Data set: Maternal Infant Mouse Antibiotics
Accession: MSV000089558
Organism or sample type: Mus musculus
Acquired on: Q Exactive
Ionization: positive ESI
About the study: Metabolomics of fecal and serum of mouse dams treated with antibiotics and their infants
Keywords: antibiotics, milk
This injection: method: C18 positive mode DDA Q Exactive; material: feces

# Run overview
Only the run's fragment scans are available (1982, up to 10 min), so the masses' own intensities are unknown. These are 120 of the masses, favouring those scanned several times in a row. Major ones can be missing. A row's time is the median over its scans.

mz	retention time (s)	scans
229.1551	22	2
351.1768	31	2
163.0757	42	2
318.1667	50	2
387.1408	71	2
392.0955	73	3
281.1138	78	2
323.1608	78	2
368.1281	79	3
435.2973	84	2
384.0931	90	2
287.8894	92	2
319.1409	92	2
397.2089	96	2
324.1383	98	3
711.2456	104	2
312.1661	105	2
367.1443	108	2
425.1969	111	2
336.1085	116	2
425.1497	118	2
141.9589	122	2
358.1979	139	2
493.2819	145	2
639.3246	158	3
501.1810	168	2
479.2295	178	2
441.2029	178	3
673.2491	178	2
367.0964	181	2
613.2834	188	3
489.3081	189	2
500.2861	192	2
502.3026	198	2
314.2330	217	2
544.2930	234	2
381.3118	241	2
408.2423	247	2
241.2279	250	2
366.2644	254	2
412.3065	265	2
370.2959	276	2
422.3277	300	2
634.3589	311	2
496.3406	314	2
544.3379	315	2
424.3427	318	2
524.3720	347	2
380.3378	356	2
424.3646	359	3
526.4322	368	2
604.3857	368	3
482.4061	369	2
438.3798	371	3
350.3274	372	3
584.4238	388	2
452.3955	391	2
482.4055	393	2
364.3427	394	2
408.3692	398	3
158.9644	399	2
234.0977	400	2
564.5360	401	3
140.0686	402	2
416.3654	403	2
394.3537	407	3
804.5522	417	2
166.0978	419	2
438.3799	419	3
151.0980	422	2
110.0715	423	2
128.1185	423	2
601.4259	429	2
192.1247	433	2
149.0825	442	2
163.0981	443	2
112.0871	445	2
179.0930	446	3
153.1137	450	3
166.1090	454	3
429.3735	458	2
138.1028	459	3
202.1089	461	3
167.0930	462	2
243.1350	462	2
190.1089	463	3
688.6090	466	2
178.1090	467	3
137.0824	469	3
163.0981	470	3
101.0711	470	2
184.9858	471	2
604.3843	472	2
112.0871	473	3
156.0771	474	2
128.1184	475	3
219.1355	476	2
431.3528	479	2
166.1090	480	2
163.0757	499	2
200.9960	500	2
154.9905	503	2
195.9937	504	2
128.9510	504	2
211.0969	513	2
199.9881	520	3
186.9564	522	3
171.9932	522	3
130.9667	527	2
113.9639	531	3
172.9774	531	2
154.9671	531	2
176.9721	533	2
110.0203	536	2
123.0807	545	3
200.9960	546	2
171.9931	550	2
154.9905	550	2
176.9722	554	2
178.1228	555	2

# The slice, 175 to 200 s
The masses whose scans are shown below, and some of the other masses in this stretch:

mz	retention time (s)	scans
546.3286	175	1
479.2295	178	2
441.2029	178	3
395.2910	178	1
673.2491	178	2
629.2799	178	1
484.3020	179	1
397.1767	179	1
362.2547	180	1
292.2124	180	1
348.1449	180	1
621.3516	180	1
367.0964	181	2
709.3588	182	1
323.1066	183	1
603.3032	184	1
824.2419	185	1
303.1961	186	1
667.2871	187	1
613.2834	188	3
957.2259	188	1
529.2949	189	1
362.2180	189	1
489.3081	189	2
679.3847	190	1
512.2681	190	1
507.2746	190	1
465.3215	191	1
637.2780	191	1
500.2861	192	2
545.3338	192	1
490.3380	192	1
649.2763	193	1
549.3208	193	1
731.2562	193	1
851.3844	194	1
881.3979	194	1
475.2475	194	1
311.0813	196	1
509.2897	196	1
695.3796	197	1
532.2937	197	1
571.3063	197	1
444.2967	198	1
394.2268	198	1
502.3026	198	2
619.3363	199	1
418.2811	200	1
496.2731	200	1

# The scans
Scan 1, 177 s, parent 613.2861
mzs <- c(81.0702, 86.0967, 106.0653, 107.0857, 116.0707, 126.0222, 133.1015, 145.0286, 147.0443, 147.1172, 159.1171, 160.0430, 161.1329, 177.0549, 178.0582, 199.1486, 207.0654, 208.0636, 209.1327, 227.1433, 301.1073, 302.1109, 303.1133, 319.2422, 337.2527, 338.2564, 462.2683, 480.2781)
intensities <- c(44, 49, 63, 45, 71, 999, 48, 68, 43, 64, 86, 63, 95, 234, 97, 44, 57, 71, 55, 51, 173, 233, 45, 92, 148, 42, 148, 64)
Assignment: Assigned product ions: 177.0549 C10H9O3+, 126.0222 C2H8NO3S+. Likely formula C26H45NO10S2 ([M+NH4]+, ion C26H49N2O10S2+).
Possible structures for C26H45NO10S2 [M+NH4]+ (probability):
- CC(CCC(=O)NCCS(=O)(=O)O)C1CCC2C3C(OS(=O)(=O)O)C(O)C4CC(O)CCC4(C)C3CCC12C: 0.14
- not listed: 0.86

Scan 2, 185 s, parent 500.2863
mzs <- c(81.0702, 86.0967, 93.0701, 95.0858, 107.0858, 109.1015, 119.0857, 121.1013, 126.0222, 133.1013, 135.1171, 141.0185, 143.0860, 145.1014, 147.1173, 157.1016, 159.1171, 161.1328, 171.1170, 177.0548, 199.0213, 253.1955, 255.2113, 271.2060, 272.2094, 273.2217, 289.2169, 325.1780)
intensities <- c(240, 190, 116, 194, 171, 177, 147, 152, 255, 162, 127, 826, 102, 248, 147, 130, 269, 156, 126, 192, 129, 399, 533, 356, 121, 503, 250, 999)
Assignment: Tentative composition C25H42NO9+. This spectrum alone may not be enough to confirm it.
Possible structures for C25H38O9 [M+NH4]+ (probability):
- 11-beta-hydroxyandrosterone-3-glucuronide, CC12CC(O)C3C(CCC4CC(OC5OC(C(=O)O)C(O)C(O)C5O)CCC43C)C1CCC2=O: 0.18
- CC12CC(O)C3C(CCC4CC(OC(=O)C(O)C(O)C(O)C(O)C=O)CCC43C)C1CCC2=O: 0.03
- not listed: 0.79

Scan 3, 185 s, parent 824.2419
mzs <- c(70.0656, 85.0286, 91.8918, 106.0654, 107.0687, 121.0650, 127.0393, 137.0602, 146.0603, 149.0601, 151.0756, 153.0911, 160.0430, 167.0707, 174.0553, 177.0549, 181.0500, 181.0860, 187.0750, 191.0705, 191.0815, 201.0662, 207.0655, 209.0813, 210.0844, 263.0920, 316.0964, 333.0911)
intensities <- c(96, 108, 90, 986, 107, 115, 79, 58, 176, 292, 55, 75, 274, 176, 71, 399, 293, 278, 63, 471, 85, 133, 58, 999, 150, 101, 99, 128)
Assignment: By mass alone: 167.0707 C9H11O3+, 121.0650 C8H9O+, 106.0654 C7H8N+, 85.0286 C4H5O2+, 70.0656 C4H8N+.

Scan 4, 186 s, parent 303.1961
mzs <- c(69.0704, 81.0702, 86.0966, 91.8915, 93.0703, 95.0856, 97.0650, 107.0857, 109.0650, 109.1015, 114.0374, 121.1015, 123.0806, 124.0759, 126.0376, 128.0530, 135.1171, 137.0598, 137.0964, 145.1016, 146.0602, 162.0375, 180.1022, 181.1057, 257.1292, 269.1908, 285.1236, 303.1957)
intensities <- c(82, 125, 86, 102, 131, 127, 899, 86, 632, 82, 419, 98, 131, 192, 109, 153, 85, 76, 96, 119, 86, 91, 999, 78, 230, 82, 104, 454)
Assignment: By mass alone: 124.0759 C7H10NO+, 123.0806 C8H11O+, 109.0650 C7H9O+, 97.0650 C6H9O+, 93.0703 C7H9+.

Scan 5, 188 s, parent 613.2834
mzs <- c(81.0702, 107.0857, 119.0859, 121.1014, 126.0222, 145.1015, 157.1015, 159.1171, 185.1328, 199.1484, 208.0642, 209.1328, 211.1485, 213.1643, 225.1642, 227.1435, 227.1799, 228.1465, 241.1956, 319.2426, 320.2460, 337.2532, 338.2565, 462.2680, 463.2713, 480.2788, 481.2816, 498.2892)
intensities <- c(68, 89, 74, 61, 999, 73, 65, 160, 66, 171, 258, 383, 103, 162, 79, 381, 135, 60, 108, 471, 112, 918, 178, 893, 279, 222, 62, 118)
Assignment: Tentatively 3-Sulfocholyltaurine, CC(CCC(=O)NCCS(=O)(=O)O)C1CCC2C3C(O)CC4CC(OS(=O)(=O)O)CCC4(C)C3CC(O)C12C or a related isomer (C26H45NO10S2, [M+NH4]+). Likely class: Steroids and steroid derivatives.
Possible structures for C26H45NO10S2 [M+NH4]+ (probability):
- 3-Sulfocholyltaurine, CC(CCC(=O)NCCS(=O)(=O)O)C1CCC2C3C(O)CC4CC(OS(=O)(=O)O)CCC4(C)C3CC(O)C12C: 0.36
- CC(CCC(=O)NCCS(=O)(=O)O)C1CCC2C3C(OS(=O)(=O)O)CC4CC(O)CCC4(C)C3CC(O)C12C: 0.10
- not listed: 0.54

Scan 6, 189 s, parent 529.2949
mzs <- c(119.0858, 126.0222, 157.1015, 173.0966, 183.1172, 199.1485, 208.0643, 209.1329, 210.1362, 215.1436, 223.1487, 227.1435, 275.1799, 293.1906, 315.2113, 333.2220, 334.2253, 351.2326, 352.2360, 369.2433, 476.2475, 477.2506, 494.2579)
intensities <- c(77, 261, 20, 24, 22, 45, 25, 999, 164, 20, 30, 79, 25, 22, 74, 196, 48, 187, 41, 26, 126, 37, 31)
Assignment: Likely formula C26H41NO7S ([M+NH4]+, ion C26H45N2O7S+).

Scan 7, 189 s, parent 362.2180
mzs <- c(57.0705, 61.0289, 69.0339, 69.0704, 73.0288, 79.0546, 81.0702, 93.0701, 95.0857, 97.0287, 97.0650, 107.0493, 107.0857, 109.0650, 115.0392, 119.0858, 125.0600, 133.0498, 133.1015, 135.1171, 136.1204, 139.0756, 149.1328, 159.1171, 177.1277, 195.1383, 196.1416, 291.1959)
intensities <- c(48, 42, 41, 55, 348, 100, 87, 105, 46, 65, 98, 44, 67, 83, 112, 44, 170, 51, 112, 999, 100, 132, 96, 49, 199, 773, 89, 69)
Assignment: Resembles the [M+NH4]+ spectrum of 2-[2-[(Z)-pent-2-enyl]-3-[3,4,5-trihydroxy-6-(hydroxymethyl)oxan-2-yl]oxycyclopentyl]acetic acid (CCC=CCC1C(CC(=O)O)CCC1OC1OC(CO)C(O)C(O)C1O, m/z 392.2279); the precursor differs by -CH2O. Likely C17H28O7, observed as [M+NH4]+. The link is tentative.

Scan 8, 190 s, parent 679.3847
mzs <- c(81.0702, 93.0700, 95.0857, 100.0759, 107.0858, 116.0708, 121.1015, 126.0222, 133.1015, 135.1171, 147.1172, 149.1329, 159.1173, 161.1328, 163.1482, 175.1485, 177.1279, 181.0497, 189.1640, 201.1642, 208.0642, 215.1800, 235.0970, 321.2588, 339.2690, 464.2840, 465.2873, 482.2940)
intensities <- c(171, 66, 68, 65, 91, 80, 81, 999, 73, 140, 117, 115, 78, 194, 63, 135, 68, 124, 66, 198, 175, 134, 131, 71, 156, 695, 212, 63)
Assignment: Peaks explained: 201.1642 C15H21+, 126.0222 C2H8NO3S+. Likely formula C32H55NO11S ([M+NH4]+, ion C32H59N2O11S+).
Possible structures for C32H55NO11S [M+NH4]+ (probability):
- CC(CCC(=O)NCCS(=O)(=O)O)C1CCC2C3C(O)CC4CC(OC5OC(CO)C(O)C(O)C5O)CCC4(C)C3CCC12C (in silico): 0.09
- CC(CCC(=O)NCCS(=O)(=O)O)C1CCC2C3C(OC4OC(CO)C(O)C(O)C4O)CC4CC(O)CCC4(C)C3CCC12C (in silico): 0.03
- not listed: 0.88

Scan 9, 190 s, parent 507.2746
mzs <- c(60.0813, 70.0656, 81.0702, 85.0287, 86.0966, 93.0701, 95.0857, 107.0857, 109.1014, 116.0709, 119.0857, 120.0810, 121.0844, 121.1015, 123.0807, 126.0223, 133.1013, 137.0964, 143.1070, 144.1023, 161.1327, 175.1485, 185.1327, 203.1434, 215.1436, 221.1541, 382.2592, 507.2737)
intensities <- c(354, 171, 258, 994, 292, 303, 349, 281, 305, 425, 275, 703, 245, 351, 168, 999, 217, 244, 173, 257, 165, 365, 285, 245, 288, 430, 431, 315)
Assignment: Likely formula C23H42N2O8S ([M+H]+, ion C23H43N2O8S+).
Possible structures for C23H42N2O8S [M+H]+ (probability):
- C[N+](C)(C)CC(CC(=O)[O-])OC(=O)CCCCCCCC=CCCCC(=O)NCCS(=O)(=O)O (in silico): 0.11
- not listed: 0.89

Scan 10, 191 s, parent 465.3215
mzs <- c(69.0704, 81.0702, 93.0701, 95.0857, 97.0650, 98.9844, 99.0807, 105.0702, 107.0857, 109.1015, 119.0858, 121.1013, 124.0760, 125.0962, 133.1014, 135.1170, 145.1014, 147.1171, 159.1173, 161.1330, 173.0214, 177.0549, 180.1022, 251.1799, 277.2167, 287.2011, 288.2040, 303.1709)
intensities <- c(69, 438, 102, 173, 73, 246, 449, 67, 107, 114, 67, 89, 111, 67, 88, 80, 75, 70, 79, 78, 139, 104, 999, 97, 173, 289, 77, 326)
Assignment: Tentative composition C27H45O6+.

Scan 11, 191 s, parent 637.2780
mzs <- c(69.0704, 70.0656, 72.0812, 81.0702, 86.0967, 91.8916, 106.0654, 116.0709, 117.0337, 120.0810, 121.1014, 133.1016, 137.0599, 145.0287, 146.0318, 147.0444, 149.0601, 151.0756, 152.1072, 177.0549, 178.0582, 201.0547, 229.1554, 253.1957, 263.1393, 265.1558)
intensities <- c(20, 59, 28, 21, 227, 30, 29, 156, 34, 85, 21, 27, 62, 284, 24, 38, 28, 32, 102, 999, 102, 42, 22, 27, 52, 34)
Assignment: By mass alone: 152.1072 C9H14NO+, 120.0810 C8H10N+, 116.0709 C5H10NO2+, 86.0967 C5H12N+, 70.0656 C4H8N+.

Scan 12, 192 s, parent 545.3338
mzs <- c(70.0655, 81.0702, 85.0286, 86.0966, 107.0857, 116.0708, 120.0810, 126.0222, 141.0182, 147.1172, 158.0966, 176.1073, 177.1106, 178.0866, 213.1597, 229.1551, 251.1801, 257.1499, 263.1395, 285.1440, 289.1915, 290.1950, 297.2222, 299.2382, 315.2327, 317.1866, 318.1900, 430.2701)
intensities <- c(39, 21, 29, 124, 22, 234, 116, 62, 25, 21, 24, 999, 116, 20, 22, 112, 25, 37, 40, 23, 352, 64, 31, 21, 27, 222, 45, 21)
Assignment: Likely formula C29H44N4O6 ([M+H]+, ion C29H45N4O6+).

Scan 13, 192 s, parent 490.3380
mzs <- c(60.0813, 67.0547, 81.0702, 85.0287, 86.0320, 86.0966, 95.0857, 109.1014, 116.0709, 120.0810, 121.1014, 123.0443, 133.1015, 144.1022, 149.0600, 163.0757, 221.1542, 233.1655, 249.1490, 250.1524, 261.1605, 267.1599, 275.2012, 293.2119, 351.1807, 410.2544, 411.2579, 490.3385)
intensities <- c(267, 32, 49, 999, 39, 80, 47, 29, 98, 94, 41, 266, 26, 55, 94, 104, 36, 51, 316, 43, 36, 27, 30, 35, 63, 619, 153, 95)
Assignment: Tentatively the lipid CAR 18:1;O4 (C25H47NO8, [M+H]+).

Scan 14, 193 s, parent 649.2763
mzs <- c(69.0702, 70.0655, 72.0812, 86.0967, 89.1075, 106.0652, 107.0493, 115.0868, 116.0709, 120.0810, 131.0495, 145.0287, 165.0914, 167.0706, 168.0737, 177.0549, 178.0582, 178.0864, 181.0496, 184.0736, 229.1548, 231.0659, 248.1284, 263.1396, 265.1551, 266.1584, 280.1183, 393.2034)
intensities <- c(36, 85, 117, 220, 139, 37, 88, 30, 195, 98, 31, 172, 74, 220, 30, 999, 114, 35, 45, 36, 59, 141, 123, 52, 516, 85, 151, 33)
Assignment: Likely formula C35H40N2O10 ([M+H]+, ion C35H41N2O10+).

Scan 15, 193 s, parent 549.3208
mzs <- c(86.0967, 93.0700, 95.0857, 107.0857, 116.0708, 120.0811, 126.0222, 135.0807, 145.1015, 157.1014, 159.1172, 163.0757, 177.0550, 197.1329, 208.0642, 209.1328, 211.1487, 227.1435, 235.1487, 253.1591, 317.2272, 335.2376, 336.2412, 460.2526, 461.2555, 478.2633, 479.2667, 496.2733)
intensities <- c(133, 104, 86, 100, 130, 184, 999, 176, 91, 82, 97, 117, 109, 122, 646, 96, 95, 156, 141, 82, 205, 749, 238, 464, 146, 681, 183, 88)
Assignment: Tentative composition C26H49N2O8S+. This ion alone may not settle the call.

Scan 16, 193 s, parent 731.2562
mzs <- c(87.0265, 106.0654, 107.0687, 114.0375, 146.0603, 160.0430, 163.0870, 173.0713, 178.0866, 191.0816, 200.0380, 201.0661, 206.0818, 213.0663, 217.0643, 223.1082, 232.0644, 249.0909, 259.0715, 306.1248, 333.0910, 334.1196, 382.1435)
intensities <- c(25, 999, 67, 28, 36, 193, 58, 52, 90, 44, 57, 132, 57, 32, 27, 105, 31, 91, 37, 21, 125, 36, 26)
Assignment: Peaks explained: 223.1082 C11H15N2O3+, 178.0866 C10H12NO2+, 160.0430 C6H10NO2S+, 106.0654 C7H8N+. Ion formula C33H43N6O9S2+; adduct and structure open.

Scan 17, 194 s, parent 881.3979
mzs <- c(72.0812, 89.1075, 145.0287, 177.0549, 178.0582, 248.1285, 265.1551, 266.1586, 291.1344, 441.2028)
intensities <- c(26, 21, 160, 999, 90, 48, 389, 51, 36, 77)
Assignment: Assigned product ions: 441.2028 C24H29N2O6+, 265.1551 C14H21N2O3+, 248.1285 C14H18NO3+, 177.0549 C10H9O3+, 145.0287 C9H5O2+. Ion formula C48H57N4O12+; adduct and structure open.

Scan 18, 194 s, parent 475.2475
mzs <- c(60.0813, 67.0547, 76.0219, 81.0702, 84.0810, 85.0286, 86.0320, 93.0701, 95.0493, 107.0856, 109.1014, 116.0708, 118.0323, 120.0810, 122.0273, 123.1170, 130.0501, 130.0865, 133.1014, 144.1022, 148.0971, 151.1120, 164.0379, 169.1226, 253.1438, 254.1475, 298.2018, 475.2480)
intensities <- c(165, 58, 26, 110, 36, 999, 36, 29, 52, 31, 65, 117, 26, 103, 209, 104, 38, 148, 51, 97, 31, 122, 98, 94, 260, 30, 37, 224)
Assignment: Likely formula C22H38N2O7S ([M+H]+, ion C22H39N2O7S+).
Possible structures for C22H38N2O7S [M+H]+ (probability):
- CCCCCC=CC(CC(=O)OC(CC(=O)[O-])C[N+](C)(C)C)SCC(NC(C)=O)C(=O)O (in silico): 0.15
- not listed: 0.85

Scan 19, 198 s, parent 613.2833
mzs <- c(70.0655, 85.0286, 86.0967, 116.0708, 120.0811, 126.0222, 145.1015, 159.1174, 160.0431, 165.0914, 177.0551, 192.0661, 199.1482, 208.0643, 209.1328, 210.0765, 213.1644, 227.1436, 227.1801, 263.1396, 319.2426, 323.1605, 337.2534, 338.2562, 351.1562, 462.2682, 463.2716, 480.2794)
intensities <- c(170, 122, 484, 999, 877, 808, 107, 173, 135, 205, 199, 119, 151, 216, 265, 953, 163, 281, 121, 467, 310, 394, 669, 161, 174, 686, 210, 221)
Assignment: Tentatively 3-Sulfocholyltaurine, CC(CCC(=O)NCCS(=O)(=O)O)C1CCC2C3C(O)CC4CC(OS(=O)(=O)O)CCC4(C)C3CC(O)C12C or a related isomer (C26H45NO10S2, [M+NH4]+). A better scan would help confirm this.
Possible structures for C26H45NO10S2 [M+NH4]+ (probability):
- 3-Sulfocholyltaurine, CC(CCC(=O)NCCS(=O)(=O)O)C1CCC2C3C(O)CC4CC(OS(=O)(=O)O)CCC4(C)C3CC(O)C12C: 0.29
- CC(CCC(=O)NCCS(=O)(=O)O)C1CCC2C3C(OS(=O)(=O)O)CC4CC(O)CCC4(C)C3CC(O)C12C: 0.08
- not listed: 0.63

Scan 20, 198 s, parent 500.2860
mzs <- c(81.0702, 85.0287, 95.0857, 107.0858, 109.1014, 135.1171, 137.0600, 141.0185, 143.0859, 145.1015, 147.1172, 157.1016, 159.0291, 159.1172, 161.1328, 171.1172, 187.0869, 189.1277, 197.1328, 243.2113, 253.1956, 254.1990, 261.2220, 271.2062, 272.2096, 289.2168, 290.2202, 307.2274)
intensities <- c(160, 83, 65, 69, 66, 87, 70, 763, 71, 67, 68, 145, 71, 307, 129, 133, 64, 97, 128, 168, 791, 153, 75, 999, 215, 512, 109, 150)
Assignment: Tentatively 11-beta-hydroxyandrosterone-3-glucuronide, CC12CC(O)C3C(CCC4CC(OC5OC(C(=O)O)C(O)C(O)C5O)CCC43C)C1CCC2=O or a related isomer (C25H38O9, [M+NH4]+). Likely class: Steroids and steroid derivatives.
Possible structures for C25H38O9 [M+NH4]+ (probability):
- 11-beta-hydroxyandrosterone-3-glucuronide, CC12CC(O)C3C(CCC4CC(OC5OC(C(=O)O)C(O)C(O)C5O)CCC43C)C1CCC2=O: 0.41
- CC12CCC3C(CCC4CC(OC5OC(C(=O)O)C(O)C(O)C5O)CC(O)C43C)C1CCC2=O: 0.07
- not listed: 0.52

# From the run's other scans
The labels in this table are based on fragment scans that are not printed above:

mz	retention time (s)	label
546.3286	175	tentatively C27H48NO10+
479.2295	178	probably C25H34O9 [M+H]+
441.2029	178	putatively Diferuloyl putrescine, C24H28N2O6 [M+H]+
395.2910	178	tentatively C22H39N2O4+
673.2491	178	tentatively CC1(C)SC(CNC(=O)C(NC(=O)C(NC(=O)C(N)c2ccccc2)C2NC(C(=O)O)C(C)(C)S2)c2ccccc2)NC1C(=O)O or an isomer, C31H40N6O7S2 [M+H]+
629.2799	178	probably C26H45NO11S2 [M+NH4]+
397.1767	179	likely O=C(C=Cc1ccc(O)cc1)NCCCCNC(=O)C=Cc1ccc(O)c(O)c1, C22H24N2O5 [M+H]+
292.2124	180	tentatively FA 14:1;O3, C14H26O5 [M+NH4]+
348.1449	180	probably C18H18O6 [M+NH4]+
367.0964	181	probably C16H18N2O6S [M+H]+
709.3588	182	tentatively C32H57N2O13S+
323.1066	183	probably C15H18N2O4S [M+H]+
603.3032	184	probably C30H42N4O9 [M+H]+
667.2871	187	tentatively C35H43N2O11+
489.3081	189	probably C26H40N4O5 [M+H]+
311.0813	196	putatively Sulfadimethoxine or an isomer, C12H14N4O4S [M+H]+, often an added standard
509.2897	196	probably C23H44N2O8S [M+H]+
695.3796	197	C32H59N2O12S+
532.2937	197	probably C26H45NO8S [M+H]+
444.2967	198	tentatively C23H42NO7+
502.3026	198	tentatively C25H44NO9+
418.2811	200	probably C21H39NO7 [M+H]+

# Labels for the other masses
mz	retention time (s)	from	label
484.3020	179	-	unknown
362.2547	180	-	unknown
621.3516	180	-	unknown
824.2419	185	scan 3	unknown
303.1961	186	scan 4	unknown
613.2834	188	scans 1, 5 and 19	tentatively 3-Sulfocholyltaurine or an isomer, C26H45NO10S2 [M+NH4]+
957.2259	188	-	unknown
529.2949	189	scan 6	probably C26H41NO7S [M+NH4]+
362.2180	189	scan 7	probably C17H28O7 [M+NH4]+
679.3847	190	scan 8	probably C32H55NO11S [M+NH4]+
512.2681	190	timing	probably [M+H]+ of the molecule that gives 529.2949 (C26H41NO7S)
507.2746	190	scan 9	probably C23H42N2O8S [M+H]+
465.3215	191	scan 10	tentatively C27H45O6+
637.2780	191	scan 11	unknown
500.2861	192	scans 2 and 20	tentatively 11-beta-hydroxyandrosterone-3-glucuronide or an isomer, C25H38O9 [M+NH4]+
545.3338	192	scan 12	probably C29H44N4O6 [M+H]+
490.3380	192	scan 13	tentatively CAR 18:1;O4, C25H47NO8 [M+H]+
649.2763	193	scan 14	probably C35H40N2O10 [M+H]+
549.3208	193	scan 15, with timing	probably [M+NH4]+ of the molecule that gives 532.2937 (C26H45NO8S)
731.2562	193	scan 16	C33H43N6O9S2+
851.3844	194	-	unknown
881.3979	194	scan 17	C48H57N4O12+
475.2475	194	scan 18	probably C22H38N2O7S [M+H]+
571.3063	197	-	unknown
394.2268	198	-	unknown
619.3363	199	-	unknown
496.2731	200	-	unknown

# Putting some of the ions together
- At 189 s, 2 masses probably come from one molecule, C26H41NO7S: 529.2949 [M+NH4]+ and 512.2681 [M+H]+.
- At 197 s, 2 masses probably come from one molecule, C26H45NO8S: 532.2937 [M+H]+ and 549.3208 [M+NH4]+.